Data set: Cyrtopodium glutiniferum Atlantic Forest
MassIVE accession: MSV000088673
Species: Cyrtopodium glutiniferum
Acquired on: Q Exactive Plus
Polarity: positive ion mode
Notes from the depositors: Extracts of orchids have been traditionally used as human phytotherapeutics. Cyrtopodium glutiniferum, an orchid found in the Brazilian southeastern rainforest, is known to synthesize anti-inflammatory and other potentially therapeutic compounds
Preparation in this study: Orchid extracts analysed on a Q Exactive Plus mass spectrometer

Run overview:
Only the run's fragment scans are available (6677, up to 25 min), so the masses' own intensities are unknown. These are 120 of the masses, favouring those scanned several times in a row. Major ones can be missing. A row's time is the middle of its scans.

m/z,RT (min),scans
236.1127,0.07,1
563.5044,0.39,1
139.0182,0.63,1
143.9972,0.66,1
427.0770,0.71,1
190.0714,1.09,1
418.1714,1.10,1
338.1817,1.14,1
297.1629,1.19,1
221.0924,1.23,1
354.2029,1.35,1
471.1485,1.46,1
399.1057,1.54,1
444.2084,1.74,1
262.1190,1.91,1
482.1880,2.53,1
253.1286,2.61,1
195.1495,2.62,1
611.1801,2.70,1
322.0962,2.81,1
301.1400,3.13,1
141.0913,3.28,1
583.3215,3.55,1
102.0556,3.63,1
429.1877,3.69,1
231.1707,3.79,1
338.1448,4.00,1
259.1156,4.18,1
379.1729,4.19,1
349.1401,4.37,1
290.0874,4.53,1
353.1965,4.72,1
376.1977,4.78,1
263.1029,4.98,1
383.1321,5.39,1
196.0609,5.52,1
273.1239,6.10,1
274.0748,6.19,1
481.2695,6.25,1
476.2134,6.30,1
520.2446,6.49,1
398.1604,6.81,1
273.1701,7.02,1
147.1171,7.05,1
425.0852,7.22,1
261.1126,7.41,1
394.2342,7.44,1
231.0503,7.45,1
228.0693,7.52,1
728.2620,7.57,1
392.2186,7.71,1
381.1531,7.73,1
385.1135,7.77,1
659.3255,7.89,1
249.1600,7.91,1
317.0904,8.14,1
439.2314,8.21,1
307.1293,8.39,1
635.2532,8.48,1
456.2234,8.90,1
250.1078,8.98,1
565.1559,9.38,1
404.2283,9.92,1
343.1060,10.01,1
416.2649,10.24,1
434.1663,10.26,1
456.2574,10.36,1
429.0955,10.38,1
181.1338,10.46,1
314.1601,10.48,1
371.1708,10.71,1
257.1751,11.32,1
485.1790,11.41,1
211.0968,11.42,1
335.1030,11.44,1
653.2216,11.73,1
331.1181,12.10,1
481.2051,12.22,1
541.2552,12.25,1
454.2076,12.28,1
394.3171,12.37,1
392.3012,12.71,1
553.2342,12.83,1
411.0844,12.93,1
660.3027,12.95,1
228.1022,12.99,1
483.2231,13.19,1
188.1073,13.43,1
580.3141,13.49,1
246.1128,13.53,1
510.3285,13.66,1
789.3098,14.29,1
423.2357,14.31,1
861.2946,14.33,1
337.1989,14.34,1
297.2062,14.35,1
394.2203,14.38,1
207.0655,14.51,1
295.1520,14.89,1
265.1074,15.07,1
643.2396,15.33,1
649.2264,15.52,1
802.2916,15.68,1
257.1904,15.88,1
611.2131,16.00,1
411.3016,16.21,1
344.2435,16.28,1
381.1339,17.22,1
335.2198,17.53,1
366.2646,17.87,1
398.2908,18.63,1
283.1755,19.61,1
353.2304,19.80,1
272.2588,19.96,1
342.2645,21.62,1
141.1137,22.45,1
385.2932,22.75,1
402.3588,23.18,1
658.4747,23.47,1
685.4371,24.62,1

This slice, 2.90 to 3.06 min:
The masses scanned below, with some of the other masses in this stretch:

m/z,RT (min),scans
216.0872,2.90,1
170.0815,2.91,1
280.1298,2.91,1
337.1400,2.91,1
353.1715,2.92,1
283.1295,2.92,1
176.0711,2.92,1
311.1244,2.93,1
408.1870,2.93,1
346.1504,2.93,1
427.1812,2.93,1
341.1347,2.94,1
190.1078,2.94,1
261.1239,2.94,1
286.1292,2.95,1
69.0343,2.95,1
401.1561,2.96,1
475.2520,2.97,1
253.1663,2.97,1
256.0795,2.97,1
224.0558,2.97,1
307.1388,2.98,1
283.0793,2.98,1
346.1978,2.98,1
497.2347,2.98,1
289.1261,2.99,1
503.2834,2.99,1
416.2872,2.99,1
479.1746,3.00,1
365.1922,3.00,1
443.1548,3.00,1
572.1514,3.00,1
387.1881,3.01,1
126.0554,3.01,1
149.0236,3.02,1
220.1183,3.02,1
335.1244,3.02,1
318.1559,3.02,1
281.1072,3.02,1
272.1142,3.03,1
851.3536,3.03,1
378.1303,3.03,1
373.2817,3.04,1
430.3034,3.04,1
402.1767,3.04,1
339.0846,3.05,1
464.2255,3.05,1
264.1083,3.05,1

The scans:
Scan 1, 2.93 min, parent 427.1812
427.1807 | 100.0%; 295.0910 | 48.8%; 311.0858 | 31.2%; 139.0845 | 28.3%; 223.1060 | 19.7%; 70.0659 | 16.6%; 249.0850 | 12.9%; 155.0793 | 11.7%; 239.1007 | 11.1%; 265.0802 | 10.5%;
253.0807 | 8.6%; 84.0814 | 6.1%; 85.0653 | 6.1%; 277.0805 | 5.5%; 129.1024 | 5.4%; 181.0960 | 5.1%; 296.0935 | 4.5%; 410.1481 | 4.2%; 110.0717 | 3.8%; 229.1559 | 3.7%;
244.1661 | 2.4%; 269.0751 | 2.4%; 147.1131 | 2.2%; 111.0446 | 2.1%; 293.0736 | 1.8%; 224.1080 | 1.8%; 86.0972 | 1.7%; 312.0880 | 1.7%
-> [M+Na]+ of C16H28N4O8; a weak lead is CC(=O)NCCCNC(=O)CC(O)(CC(=O)NCCCN(O)C(C)=O)C(=O)O or something close to it. Confidence 0.51.
Candidates for C16H28N4O8 [M+Na]+, with the chance of each:
CC(=O)NCCCNC(=O)CC(O)(CC(=O)NCCCN(O)C(C)=O)C(=O)O (27%)
not listed (73%)
Peak formulas, by exact mass:
70.0659 = C4H8N+
84.0814 = C5H10N+
85.0653 = C5H9O+
110.0717 = C5H8N3+
111.0446 = C6H7O2+
129.1024 = C6H13N2O+
139.0845 = C5H12N2NaO+
147.1131 = C6H15N2O2+
181.0960 = C7H14N2NaO2+
223.1060 = C9H16N2NaO3+
229.1559 = C11H21N2O3+
244.1661 = C11H22N3O3+
253.0807 = C9H14N2NaO5+
277.0805 = C11H14N2NaO5+
311.0858 = C11H16N2NaO7+
427.1807 = C16H28N4NaO8+ precursor

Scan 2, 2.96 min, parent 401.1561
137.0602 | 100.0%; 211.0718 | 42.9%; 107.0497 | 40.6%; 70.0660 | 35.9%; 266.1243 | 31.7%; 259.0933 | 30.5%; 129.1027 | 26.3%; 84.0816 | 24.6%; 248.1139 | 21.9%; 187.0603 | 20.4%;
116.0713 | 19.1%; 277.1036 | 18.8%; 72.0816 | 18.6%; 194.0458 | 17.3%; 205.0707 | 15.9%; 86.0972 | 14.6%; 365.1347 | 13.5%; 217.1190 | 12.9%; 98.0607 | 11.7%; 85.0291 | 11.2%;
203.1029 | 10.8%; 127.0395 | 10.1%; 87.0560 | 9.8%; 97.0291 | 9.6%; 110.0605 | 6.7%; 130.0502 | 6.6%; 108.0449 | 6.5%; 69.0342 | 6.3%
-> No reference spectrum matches. Formula: undetermined. Fragments with one fitting formula: 130.0502 C5H8NO3+, 129.1027 C6H13N2O+, 127.0395 C6H7O3+, 116.0713 C5H10NO2+, 110.0605 C6H8NO+, 108.0449 C6H6NO+, 107.0497 C7H7O+, 98.0607 C5H8NO+, 97.0291 C5H5O2+, 87.0560 C3H7N2O+, 86.0972 C5H12N+, 85.0291 C4H5O2+, 84.0816 C5H10N+, 72.0816 C4H10N+, 70.0660 C4H8N+, 69.0342 C4H5O+. Commonly read as 84.0816 (lysine or pipecolate immonium), 70.0660 (proline immonium), though other structures fit.

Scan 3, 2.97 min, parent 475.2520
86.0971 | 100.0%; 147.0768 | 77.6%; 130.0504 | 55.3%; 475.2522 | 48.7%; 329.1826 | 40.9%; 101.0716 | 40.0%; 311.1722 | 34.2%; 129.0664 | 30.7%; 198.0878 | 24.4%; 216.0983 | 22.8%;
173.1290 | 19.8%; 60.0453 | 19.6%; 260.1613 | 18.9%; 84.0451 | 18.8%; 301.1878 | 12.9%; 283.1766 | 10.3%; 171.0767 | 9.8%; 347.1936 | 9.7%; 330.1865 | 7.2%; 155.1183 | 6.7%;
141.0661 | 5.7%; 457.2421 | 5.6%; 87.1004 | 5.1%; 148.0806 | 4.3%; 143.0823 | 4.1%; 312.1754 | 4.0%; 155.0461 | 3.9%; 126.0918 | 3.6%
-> C19H35N6O8+; most likely C19H34N6O8 as [M+H]+. No structure assigned. Confidence 0.99.
Peak formulas, by exact mass:
60.0453 = C2H6NO+
84.0451 = C4H6NO+
86.0971 = C5H12N+
101.0716 = C4H9N2O+
129.0664 = C5H9N2O2+
130.0504 = C5H8NO3+
141.0661 = C6H9N2O2+
143.0823 = C6H11N2O2+
147.0768 = C5H11N2O3+
155.1183 = C8H15N2O+
171.0767 = C7H11N2O3+
173.1290 = C8H17N2O2+
198.0878 = C8H12N3O3+
216.0983 = C8H14N3O4+
260.1613 = C11H22N3O4+
283.1766 = C12H27O7+
301.1878 = C13H25N4O4+
347.1936 = C14H27N4O6+
457.2421 = C19H33N6O7+ (H2O lost)
475.2522 = C19H35N6O8+ precursor

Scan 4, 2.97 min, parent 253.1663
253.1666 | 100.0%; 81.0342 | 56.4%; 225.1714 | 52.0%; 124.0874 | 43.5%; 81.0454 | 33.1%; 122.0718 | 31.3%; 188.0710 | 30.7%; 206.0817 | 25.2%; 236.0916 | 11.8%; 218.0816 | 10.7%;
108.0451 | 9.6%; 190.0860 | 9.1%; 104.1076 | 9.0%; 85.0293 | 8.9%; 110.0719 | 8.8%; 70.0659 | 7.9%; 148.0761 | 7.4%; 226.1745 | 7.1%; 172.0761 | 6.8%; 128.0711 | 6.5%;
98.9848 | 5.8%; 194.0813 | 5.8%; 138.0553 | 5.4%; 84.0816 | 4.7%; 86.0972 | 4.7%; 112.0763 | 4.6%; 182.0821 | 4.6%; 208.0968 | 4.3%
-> Tentative composition C12H21N4O2+. Confidence 0.65.
Peak formulas, by exact mass:
70.0659 = C4H8N+
81.0342 = C5H5O+
81.0454 = C4H5N2+
84.0816 = C5H10N+
85.0293 = C4H5O2+
86.0972 = C5H12N+
104.1076 = C5H14NO+
108.0451 = C6H6NO+
110.0719 = C5H8N3+
112.0763 = C6H10NO+
122.0718 = C6H8N3+
124.0874 = C6H10N3+
128.0711 = C6H10NO2+
138.0553 = C7H8NO2+
148.0761 = C9H10NO+
225.1714 = C11H21N4O+ (CO lost)
253.1666 = C12H21N4O2+ precursor

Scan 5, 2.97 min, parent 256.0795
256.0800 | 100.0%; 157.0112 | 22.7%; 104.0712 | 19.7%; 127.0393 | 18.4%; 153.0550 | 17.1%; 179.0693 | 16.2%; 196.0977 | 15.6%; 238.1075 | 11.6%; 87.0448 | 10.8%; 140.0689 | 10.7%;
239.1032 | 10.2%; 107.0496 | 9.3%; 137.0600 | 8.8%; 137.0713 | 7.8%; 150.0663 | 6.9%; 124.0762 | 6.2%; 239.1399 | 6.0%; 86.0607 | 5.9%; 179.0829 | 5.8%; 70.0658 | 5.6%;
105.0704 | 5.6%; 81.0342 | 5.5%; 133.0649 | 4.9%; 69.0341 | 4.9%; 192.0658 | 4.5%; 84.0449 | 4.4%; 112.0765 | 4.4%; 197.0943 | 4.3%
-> [M+Na]+ of C9H15NO6; a weak lead is CC(C)C(NC(=O)CC(O)C(=O)O)C(=O)O or something close to it. Confidence 0.51. Likely class: Carboxylic acids and derivatives. This ion alone may not settle the call.
Peak formulas, by exact mass:
69.0341 = C4H5O+
70.0658 = C4H8N+
81.0342 = C5H5O+
84.0449 = C4H6NO+
86.0607 = C4H8NO+
87.0448 = C4H7O2+
104.0712 = C4H10NO2+
105.0704 = C8H9+
107.0496 = C7H7O+
112.0765 = C6H10NO+
124.0762 = C7H10NO+
127.0393 = C6H7O3+
133.0649 = C9H9O+
137.0600 = C8H9O2+
140.0689 = C5H11NNaO2+
153.0550 = C8H9O3+
157.0112 = C4H6NaO5+ (C5H9NO lost)
179.0693 = C8H12NaO3+ (CH3NO3 lost)
256.0800 = C9H15NNaO6+ precursor

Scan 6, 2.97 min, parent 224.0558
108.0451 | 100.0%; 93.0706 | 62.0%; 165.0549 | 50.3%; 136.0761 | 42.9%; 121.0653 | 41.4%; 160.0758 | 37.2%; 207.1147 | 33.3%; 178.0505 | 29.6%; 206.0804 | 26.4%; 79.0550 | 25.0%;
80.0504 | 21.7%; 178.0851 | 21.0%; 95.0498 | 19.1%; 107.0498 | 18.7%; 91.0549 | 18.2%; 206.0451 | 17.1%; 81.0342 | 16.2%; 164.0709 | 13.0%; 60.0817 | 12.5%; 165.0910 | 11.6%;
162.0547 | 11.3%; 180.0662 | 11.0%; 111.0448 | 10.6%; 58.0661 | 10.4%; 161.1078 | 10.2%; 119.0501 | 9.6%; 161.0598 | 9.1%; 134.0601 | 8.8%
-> C10H10NO5+; most likely C10H9NO5 as [M+H]+. No structure assigned. Confidence 0.84.
Peak formulas, by exact mass:
79.0550 = C6H7+
80.0504 = C5H6N+
81.0342 = C5H5O+
91.0549 = C7H7+
93.0706 = C7H9+
95.0498 = C6H7O+
107.0498 = C7H7O+
108.0451 = C6H6NO+
111.0448 = C6H7O2+
119.0501 = C8H7O+
121.0653 = C8H9O+
134.0601 = C8H8NO+ (C2H2O4 lost)
136.0761 = C8H10NO+ (C2O4 lost)
165.0549 = C9H9O3+ (CHNO2 lost)
178.0505 = C9H8NO3+ (CH2O2 lost)
180.0662 = C9H10NO3+ (CO2 lost)
206.0451 = C10H8NO4+ (H2O lost)

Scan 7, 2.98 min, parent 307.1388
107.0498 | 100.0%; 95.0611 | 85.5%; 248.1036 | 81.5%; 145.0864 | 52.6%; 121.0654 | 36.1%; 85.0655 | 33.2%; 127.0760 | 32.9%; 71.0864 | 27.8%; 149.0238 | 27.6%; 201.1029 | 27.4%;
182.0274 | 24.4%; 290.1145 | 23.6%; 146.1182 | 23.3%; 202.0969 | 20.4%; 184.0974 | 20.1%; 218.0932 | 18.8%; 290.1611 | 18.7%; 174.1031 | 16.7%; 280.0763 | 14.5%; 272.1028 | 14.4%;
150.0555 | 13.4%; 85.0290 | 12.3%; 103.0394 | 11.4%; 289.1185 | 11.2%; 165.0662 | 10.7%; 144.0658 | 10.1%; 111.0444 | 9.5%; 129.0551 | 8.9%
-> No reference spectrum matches. Formula: undetermined. Mass differences fit NH3 to 290.1145, H2O + NH3 to 272.1028, C6H10O5 to 145.0864, C6H12O6 to 127.0760. Fragments with one fitting formula: 174.1031 C10H12N3+, 146.1182 C7H16NO2+, 145.0864 C7H13O3+, 144.0658 C6H10NO3+, 129.0551 C6H9O3+, 127.0760 C7H11O2+, 121.0654 C8H9O+, 111.0444 C6H7O2+, 107.0498 C7H7O+, 103.0394 C4H7O3+, 95.0611 C5H7N2+, 85.0655 C5H9O+, 85.0290 C4H5O2+, 71.0864 C5H11+.

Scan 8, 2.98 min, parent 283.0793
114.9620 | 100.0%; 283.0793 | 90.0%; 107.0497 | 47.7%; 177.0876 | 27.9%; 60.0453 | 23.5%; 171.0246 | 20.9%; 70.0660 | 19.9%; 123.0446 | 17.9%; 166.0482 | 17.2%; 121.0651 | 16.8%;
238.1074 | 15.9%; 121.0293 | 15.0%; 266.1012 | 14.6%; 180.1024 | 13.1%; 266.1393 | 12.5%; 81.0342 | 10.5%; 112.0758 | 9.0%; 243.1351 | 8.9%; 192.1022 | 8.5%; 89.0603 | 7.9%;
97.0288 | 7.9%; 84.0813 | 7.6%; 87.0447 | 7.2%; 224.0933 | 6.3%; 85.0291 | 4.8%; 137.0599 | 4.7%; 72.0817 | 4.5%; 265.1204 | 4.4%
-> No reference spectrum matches. Formula: undetermined. Fragments with one fitting formula: 123.0446 C7H7O2+, 121.0651 C8H9O+, 112.0758 C6H10NO+, 107.0497 C7H7O+, 97.0288 C5H5O2+, 89.0603 C4H9O2+, 87.0447 C4H7O2+, 81.0342 C5H5O+, 70.0660 C4H8N+. Commonly read as 70.0660 (proline immonium), though other structures fit.

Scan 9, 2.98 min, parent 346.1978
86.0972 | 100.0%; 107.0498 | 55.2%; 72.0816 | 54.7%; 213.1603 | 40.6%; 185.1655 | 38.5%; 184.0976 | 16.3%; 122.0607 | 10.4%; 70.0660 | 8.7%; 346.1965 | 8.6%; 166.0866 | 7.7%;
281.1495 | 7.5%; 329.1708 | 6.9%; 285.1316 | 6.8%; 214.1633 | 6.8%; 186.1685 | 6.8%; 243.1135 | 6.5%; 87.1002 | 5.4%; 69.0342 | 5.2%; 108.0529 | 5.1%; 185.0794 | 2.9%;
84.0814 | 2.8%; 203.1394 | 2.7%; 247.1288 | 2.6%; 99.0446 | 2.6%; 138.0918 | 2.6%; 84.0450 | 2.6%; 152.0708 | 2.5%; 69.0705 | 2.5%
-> C15H28N3O6+; most likely C15H27N3O6 as [M+H]+. No structure assigned. Confidence 0.98.
Peak formulas, by exact mass:
69.0342 = C4H5O+
70.0660 = C4H8N+
72.0816 = C4H10N+
86.0972 = C5H12N+
107.0498 = C7H7O+
122.0607 = C7H8NO+
166.0866 = C9H12NO2+
184.0976 = C9H14NO3+
185.1655 = C10H21N2O+
213.1603 = C11H21N2O2+
243.1135 = C14H15N2O2+
346.1965 = C15H28N3O6+ precursor

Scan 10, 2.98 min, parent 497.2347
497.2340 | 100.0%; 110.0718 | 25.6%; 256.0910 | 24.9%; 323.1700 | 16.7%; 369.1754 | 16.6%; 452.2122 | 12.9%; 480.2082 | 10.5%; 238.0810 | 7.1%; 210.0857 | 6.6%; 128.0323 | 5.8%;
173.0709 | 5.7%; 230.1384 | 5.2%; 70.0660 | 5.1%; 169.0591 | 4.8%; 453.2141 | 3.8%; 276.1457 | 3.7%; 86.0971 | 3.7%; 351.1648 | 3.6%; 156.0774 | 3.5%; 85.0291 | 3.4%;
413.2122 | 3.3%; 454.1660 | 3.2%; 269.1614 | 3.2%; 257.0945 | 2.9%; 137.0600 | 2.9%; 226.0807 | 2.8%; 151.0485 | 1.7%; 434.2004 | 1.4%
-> Comes out with scan 3, and the two masses fit one molecule, C19H34N6O8, as [M+H]+ there and [M+Na]+ here. That would make the ion C19H34N6NaO8+.
Peak formulas, by exact mass:
70.0660 = C4H8N+
85.0291 = C4H5O2+
86.0971 = C5H12N+
110.0718 = C5H8N3+
128.0323 = C3H7NNaO3+
137.0600 = C8H9O2+
151.0485 = C5H8N2NaO2+
156.0774 = C6H10N3O2+
169.0591 = C5H10N2NaO3+
210.0857 = C7H13N3NaO3+
226.0807 = C7H13N3NaO4+
238.0810 = C8H13N3NaO4+
276.1457 = C12H22NO6+
480.2082 = C19H31N5NaO8+ (NH3 lost)
497.2340 = C19H34N6NaO8+ precursor

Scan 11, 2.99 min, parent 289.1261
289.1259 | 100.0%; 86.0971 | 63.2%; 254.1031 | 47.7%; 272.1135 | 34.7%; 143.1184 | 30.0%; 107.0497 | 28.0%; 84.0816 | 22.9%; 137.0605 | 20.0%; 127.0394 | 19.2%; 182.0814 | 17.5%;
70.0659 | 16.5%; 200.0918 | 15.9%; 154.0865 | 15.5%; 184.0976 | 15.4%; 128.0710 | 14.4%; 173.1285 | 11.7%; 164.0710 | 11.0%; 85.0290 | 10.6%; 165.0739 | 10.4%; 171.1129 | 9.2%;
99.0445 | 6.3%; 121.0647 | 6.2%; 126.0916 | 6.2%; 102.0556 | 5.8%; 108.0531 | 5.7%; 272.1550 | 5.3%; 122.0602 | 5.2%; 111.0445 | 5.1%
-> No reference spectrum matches. Formula: undetermined. Fragments with one fitting formula: 143.1184 C7H15N2O+, 137.0605 C8H9O2+, 128.0710 C6H10NO2+, 126.0916 C7H12NO+, 111.0445 C6H7O2+, 107.0497 C7H7O+, 102.0556 C4H8NO2+, 99.0445 C5H7O2+, 86.0971 C5H12N+, 85.0290 C4H5O2+, 84.0816 C5H10N+, 70.0659 C4H8N+. Commonly read as 86.0971 (leucine or isoleucine immonium), 84.0816 (lysine or pipecolate immonium), 70.0659 (proline immonium), though other structures fit.

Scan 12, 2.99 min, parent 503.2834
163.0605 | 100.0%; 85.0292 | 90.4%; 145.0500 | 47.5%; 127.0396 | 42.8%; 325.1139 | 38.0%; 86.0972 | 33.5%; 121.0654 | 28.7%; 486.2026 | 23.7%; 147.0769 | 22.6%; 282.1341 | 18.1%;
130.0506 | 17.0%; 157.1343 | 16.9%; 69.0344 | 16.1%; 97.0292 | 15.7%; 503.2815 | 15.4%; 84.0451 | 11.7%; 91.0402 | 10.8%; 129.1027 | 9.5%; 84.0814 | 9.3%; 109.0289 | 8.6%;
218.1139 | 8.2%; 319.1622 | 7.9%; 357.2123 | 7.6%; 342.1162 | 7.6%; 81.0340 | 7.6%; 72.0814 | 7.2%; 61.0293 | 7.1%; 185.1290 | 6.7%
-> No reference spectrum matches. Formula: undetermined. Fragments with one fitting formula: 157.1343 C8H17N2O+, 147.0769 C5H11N2O3+, 130.0506 C5H8NO3+, 129.1027 C6H13N2O+, 127.0396 C6H7O3+, 121.0654 C8H9O+, 109.0289 C6H5O2+, 97.0292 C5H5O2+, 86.0972 C5H12N+, 85.0292 C4H5O2+, 84.0814 C5H10N+, 84.0451 C4H6NO+, 81.0340 C5H5O+, 72.0814 C4H10N+, 69.0344 C4H5O+. Commonly read as 86.0972 (leucine or isoleucine immonium), though other structures fit.

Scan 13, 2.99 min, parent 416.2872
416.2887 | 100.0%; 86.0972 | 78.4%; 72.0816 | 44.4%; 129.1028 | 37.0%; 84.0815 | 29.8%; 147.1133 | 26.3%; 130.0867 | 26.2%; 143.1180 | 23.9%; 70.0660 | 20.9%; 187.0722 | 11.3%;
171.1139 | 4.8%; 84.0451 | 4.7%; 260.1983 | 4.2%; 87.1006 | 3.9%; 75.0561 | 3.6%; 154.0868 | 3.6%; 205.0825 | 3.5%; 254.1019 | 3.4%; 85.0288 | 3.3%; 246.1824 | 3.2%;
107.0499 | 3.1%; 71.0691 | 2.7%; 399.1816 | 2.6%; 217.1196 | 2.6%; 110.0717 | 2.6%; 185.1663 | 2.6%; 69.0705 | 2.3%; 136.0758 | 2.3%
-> C19H38N5O5+; most likely C19H37N5O5 as [M+H]+. No structure assigned. Confidence 0.97. Likely class: Polypeptides.
Peak formulas, by exact mass:
70.0660 = C4H8N+
72.0816 = C4H10N+
75.0561 = C2H7N2O+
84.0451 = C4H6NO+
84.0815 = C5H10N+
85.0288 = C4H5O2+
86.0972 = C5H12N+
129.1028 = C6H13N2O+
130.0867 = C6H12NO2+
143.1180 = C7H15N2O+
147.1133 = C6H15N2O2+
154.0868 = C8H12NO2+
171.1139 = C8H15N2O2+
187.0722 = C7H11N2O4+
205.0825 = C7H13N2O5+
246.1824 = C11H24N3O3+
260.1983 = C12H26N3O3+
416.2887 = C19H38N5O5+ precursor

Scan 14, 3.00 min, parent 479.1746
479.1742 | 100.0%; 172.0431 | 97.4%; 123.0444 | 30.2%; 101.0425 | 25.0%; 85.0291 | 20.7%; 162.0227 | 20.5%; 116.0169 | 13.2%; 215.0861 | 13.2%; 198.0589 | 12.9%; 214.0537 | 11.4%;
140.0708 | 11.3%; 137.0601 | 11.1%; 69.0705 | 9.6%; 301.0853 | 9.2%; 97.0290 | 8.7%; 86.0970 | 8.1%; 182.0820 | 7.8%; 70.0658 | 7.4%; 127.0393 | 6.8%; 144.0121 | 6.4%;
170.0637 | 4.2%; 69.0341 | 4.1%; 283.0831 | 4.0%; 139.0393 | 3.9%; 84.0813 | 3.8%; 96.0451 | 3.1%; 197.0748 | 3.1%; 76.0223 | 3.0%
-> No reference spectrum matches. Ranked ion formulas (unconfirmed): C25H27N4O4S+, score 0.15. Fragments with one fitting formula: 127.0393 C6H7O3+, 123.0444 C7H7O2+, 97.0290 C5H5O2+, 86.0970 C5H12N+, 85.0291 C4H5O2+, 70.0658 C4H8N+, 69.0705 C5H9+.

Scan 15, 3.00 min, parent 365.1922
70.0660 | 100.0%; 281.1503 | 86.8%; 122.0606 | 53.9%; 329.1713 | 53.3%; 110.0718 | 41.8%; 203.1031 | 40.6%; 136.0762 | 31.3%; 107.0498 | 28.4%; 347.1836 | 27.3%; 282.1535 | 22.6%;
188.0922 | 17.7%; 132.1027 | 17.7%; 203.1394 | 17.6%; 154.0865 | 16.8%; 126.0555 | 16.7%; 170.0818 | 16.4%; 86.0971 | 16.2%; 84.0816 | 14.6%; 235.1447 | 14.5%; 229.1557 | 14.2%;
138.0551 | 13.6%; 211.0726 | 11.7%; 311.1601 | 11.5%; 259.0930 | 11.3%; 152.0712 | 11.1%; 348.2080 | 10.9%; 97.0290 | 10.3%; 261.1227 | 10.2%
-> C15H29N2O8+; most likely C15H28N2O8 as [M+H]+. No structure assigned. Confidence 0.91. Likely class: Carboxylic acids and derivatives.
Peak formulas, by exact mass:
70.0660 = C4H8N+
84.0816 = C5H10N+
86.0971 = C5H12N+
97.0290 = C5H5O2+
107.0498 = C7H7O+
122.0606 = C7H8NO+
126.0555 = C6H8NO2+
132.1027 = C6H14NO2+
136.0762 = C8H10NO+
138.0551 = C7H8NO2+
152.0712 = C8H10NO2+
154.0865 = C8H12NO2+
170.0818 = C8H12NO3+
188.0922 = C8H14NO4+
203.1031 = C8H15N2O4+
203.1394 = C9H19N2O3+
229.1557 = C11H21N2O3+
235.1447 = C13H19N2O2+
281.1503 = C14H21N2O4+
347.1836 = C15H27N2O7+ (H2O lost)

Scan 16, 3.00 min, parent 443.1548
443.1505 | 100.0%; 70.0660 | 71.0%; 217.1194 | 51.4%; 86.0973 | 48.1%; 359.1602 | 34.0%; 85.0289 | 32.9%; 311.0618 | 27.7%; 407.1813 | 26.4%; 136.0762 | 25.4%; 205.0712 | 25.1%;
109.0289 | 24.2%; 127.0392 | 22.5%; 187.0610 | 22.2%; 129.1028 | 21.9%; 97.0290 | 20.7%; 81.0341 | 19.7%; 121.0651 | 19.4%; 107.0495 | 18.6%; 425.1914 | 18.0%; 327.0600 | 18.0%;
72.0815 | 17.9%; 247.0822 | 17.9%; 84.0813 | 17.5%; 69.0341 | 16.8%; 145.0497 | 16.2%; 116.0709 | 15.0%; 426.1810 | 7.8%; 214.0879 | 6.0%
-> Elutes with scan 1, and the two masses fit one molecule, C16H28N4O8, as [M+Na]+ there and [M+K]+ here. From this scan alone: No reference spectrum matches. Formula: undetermined. Fragments with one fitting formula: 136.0762 C8H10NO+, 129.1028 C6H13N2O+, 127.0392 C6H7O3+, 121.0651 C8H9O+, 116.0709 C5H10NO2+, 109.0289 C6H5O2+, 107.0495 C7H7O+, 97.0290 C5H5O2+, 86.0973 C5H12N+, 85.0289 C4H5O2+, 84.0813 C5H10N+, 81.0341 C5H5O+, 72.0815 C4H10N+, 70.0660 C4H8N+, 69.0341 C4H5O+. Commonly read as 136.0762 (tyrosine immonium), 86.0973 (leucine or isoleucine immonium), 84.0813 (lysine or pipecolate immonium), though other structures fit.

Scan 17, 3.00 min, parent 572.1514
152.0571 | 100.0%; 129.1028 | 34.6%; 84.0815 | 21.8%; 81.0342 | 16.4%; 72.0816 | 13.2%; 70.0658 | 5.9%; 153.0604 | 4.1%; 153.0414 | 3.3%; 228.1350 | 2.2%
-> [M+H]+ of C20H26N7O11P; a weak lead is Cc1cn(C2CC(O)C(COP(=O)(O)OC3CC(n4cnc5c(=O)[nH]c(N)nc54)OC3CO)O2)c(=O)[nH]c1=O or something close to it. Confidence 0.51. Likely class: Pyrimidine nucleotides.
Candidates for C20H26N7O11P [M+H]+, with the chance of each:
Cc1cn(C2CC(O)C(COP(=O)(O)OC3CC(n4cnc5c(=O)[nH]c(N)nc54)OC3CO)O2)c(=O)[nH]c1=O (14%)
Cc1cn(C2CC(OP(=O)(O)OCC3OC(n4cnc5c(=O)[nH]c(N)nc54)CC3O)C(CO)O2)c(=O)[nH]c1=O (13%)
not listed (73%)
Peak formulas, by exact mass:
70.0658 = C4H8N+
72.0816 = C4H10N+
81.0342 = C5H5O+
84.0815 = C5H10N+
129.1028 = C6H13N2O+

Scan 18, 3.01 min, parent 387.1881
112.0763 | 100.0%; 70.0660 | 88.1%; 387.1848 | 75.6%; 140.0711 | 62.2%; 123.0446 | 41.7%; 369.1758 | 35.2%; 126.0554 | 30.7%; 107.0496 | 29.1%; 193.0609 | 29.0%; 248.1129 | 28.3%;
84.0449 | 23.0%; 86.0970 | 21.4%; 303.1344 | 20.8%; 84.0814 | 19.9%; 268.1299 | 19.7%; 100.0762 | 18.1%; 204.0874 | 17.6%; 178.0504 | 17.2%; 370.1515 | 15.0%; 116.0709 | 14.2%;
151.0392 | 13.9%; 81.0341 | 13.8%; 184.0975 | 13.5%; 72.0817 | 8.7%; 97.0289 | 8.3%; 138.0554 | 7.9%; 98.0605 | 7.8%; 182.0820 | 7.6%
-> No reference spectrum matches. Ranked ion formulas (unconfirmed): C16H27N4O7+, score 0.66. Top candidate: [M+H]+ of C16H26N4O7. Assuming C16H27N4O7+: peaks explained: 268.1299 C12H18N3O4+, 204.0874 C8H14NO5+, 193.0609 C9H9N2O3+, 184.0975 C9H14NO3+, 182.0820 C9H12NO3+, 178.0504 C9H8NO3+, 151.0392 C8H7O3+, 140.0711 C7H10NO2+, 138.0554 C7H8NO2+, 126.0554 C6H8NO2+, 123.0446 C7H7O2+, 116.0709 C5H10NO2+, 112.0763 C6H10NO+, 107.0496 C7H7O+, 100.0762 C5H10NO+, 98.0605 C5H8NO+, 97.0289 C5H5O2+, 86.0970 C5H12N+, 84.0814 C5H10N+, 84.0449 C4H6NO+, 81.0341 C5H5O+, 72.0817 C4H10N+, 70.0660 C4H8N+.

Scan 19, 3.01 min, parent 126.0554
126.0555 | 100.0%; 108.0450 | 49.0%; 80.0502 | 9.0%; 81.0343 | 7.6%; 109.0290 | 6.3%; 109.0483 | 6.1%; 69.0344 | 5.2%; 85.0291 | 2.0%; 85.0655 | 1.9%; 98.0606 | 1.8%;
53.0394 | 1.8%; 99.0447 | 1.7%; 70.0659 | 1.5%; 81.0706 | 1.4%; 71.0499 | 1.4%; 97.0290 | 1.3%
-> Ion formula C6H8NO2+; adduct and structure open. Confidence 1.00.
Peak formulas, by exact mass:
69.0344 = C4H5O+ (C2H3NO lost)
80.0502 = C5H6N+ (CH2O2 lost)
81.0343 = C5H5O+ (CH3NO lost)
85.0291 = C4H5O2+ (C2H3N lost)
108.0450 = C6H6NO+ (H2O lost)
109.0290 = C6H5O2+ (NH3 lost)
126.0555 = C6H8NO2+ precursor

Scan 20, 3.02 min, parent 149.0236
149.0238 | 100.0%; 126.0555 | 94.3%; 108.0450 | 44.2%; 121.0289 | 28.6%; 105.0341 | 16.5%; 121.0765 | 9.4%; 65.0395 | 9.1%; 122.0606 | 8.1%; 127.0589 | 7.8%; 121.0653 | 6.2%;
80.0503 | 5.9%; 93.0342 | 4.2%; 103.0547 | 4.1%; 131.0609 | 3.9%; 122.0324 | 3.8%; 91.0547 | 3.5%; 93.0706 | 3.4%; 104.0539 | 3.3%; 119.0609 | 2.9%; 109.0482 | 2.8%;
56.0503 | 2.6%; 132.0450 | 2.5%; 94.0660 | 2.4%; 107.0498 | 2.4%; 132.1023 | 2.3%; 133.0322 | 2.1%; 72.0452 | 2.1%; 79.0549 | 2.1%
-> Tentative composition C8H5O3+. Possibly formed in the source.

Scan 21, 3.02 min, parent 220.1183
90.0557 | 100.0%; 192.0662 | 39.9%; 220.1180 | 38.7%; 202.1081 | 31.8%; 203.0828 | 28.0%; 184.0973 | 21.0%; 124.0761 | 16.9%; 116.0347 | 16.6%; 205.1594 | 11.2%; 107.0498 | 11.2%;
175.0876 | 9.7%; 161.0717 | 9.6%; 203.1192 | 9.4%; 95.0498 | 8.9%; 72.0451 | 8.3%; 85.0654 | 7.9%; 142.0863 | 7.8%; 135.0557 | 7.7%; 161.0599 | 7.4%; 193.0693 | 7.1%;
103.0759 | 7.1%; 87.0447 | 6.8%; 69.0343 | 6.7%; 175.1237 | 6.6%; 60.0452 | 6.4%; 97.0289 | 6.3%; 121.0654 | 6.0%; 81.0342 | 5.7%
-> Tentatively pantothenic acid, CC(C)(CO)C(O)C(=O)NCCC(=O)O (C9H17NO5, [M+H]+). Confidence 0.56.
Candidates for C9H17NO5 [M+H]+, with the chance of each:
pantothenic acid, CC(C)(CO)C(O)C(=O)NCCC(=O)O (56%)
not listed (44%)
Peak formulas, by exact mass:
60.0452 = C2H6NO+
69.0343 = C4H5O+
72.0451 = C3H6NO+
81.0342 = C5H5O+
85.0654 = C5H9O+
87.0447 = C4H7O2+
90.0557 = C3H8NO2+
95.0498 = C6H7O+
97.0289 = C5H5O2+
103.0759 = C5H11O2+
107.0498 = C7H7O+
116.0347 = C4H6NO3+
121.0654 = C8H9O+
124.0761 = C7H10NO+
142.0863 = C7H12NO2+ (C2H6O3 lost)
184.0973 = C9H14NO3+ (2 H2O lost)
202.1081 = C9H16NO4+ (H2O lost)
220.1180 = C9H18NO5+ precursor

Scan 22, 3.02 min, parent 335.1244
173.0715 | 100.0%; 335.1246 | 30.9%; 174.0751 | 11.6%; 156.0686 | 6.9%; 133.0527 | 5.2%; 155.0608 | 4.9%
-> [M+H]+ of C16H18N2O6; a weak lead is OCC1OC(ON=Cc2ccnc3ccccc23)C(O)C(O)C1O or something close to it. Confidence 0.50.
Candidates for C16H18N2O6 [M+H]+, with the chance of each:
OCC1OC(ON=Cc2ccnc3ccccc23)C(O)C(O)C1O (28%)
OCC1OC(ON=Cc2ccc3ccccc3n2)C(O)C(O)C1O (5%)
not listed (67%)
Peak formulas, by exact mass:
155.0608 = C10H7N2+
173.0715 = C10H9N2O+
335.1246 = C16H19N2O6+ precursor

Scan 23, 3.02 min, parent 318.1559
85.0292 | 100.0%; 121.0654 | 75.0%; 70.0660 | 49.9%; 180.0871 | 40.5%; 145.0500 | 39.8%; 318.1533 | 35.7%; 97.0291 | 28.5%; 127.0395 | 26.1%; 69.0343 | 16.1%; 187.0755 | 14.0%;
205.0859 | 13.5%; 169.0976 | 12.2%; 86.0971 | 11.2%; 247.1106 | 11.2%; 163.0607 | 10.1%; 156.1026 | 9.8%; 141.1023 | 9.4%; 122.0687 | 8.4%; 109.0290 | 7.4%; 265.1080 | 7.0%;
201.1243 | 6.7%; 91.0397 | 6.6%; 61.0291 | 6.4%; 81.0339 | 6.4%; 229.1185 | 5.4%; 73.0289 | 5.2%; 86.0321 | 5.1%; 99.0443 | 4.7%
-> Ion formula C14H24NO7+; adduct and structure open. Confidence 1.00.
Peak formulas, by exact mass:
61.0291 = C2H5O2+
69.0343 = C4H5O+
73.0289 = C3H5O2+
81.0339 = C5H5O+
85.0292 = C4H5O2+
91.0397 = C3H7O3+
97.0291 = C5H5O2+
99.0443 = C5H7O2+
109.0290 = C6H5O2+
121.0654 = C8H9O+
127.0395 = C6H7O3+
145.0500 = C6H9O4+
156.1026 = C8H14NO2+
163.0607 = C6H11O5+
180.0871 = C6H14NO5+
187.0755 = C12H11O2+
265.1080 = C14H17O5+ (2 H2O + NH3 lost)
318.1533 = C14H24NO7+ precursor

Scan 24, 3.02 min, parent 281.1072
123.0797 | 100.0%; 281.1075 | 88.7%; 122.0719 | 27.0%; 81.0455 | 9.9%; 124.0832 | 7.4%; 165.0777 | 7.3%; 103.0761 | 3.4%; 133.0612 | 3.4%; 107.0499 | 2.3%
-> C12H17N4O2S+; most likely C12H16N4O2S as [M+H]+. No structure assigned. Confidence 0.81.
Candidates for C12H16N4O2S [M+H]+, with the chance of each:
Cc1ncc(Cn2c(C)c(CCO)sc2=O)c(N)n1 (62%)
not listed (38%)
Peak formulas, by exact mass:
81.0455 = C4H5N2+
122.0719 = C6H8N3+
123.0797 = C6H9N3+•
165.0777 = C7H9N4O+
281.1075 = C12H17N4O2S+ precursor

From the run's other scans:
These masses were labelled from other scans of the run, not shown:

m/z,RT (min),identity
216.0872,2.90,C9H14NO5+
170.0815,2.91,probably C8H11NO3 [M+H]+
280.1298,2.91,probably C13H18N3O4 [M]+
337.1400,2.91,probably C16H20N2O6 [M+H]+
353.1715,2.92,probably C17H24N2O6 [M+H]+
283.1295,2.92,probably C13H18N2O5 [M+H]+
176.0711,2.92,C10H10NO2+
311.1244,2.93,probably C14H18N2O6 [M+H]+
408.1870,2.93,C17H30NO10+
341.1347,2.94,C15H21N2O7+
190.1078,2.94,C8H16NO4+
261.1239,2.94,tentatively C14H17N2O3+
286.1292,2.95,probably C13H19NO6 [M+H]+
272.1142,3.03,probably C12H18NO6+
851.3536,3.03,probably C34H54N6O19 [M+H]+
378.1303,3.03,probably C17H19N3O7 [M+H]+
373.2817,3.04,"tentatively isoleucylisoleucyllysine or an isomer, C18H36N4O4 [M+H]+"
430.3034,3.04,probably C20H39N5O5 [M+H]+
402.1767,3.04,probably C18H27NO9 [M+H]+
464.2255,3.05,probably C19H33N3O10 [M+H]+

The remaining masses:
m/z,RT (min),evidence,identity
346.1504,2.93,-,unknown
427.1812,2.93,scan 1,"tentatively CC(=O)NCCCNC(=O)CC(O)(CC(=O)NCCCN(O)C(C)=O)C(=O)O or an isomer, C16H28N4O8 [M+Na]+"
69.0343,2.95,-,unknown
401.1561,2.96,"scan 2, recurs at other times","unknown (perhaps background, or a peak's tail)"
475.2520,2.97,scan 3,probably C19H34N6O8 [M+H]+
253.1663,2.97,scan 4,tentatively C12H21N4O2+
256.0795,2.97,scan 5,"tentatively CC(C)C(NC(=O)CC(O)C(=O)O)C(=O)O or an isomer, C9H15NO6 [M+Na]+"
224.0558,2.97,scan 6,probably C10H9NO5 [M+H]+
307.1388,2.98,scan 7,unknown
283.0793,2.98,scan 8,unknown
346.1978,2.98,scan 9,probably C15H27N3O6 [M+H]+
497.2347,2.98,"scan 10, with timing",probably [M+Na]+ of the molecule that gives 475.2520 (C19H34N6O8)
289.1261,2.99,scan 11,unknown
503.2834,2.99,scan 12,unknown
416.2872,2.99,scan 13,probably C19H37N5O5 [M+H]+
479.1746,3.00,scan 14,unknown
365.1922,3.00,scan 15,probably C15H28N2O8 [M+H]+
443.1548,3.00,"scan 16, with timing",probably [M+K]+ of the molecule that gives 427.1812 (C16H28N4O8)
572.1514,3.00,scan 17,"tentatively Cc1cn(C2CC(O)C(COP(=O)(O)OC3CC(n4cnc5c(=O)[nH]c(N)nc54)OC3CO)O2)c(=O)[nH]c1=O or an isomer, C20H26N7O11P [M+H]+"
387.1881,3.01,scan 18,unknown
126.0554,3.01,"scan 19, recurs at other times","C6H8NO2+ (perhaps background, or a peak's tail)"
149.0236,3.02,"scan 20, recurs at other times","tentatively C8H5O3+ (perhaps background, or a peak's tail)"
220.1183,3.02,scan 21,"tentatively pantothenic acid, C9H17NO5 [M+H]+"
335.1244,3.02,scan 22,"tentatively OCC1OC(ON=Cc2ccnc3ccccc23)C(O)C(O)C1O or an isomer, C16H18N2O6 [M+H]+"
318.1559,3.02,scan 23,C14H24NO7+
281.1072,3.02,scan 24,probably C12H16N4O2S [M+H]+
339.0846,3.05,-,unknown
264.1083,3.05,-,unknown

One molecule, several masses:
- At 2.93 min, 2 masses probably come from one molecule, tentatively CC(=O)NCCCNC(=O)CC(O)(CC(=O)NCCCN(O)C(C)=O)C(=O)O or an isomer (C16H28N4O8): 427.1812 [M+Na]+ and 443.1548 [M+K]+.
- At 2.97 min, 2 masses probably come from one molecule, C19H34N6O8: 475.2520 [M+H]+ and 497.2347 [M+Na]+.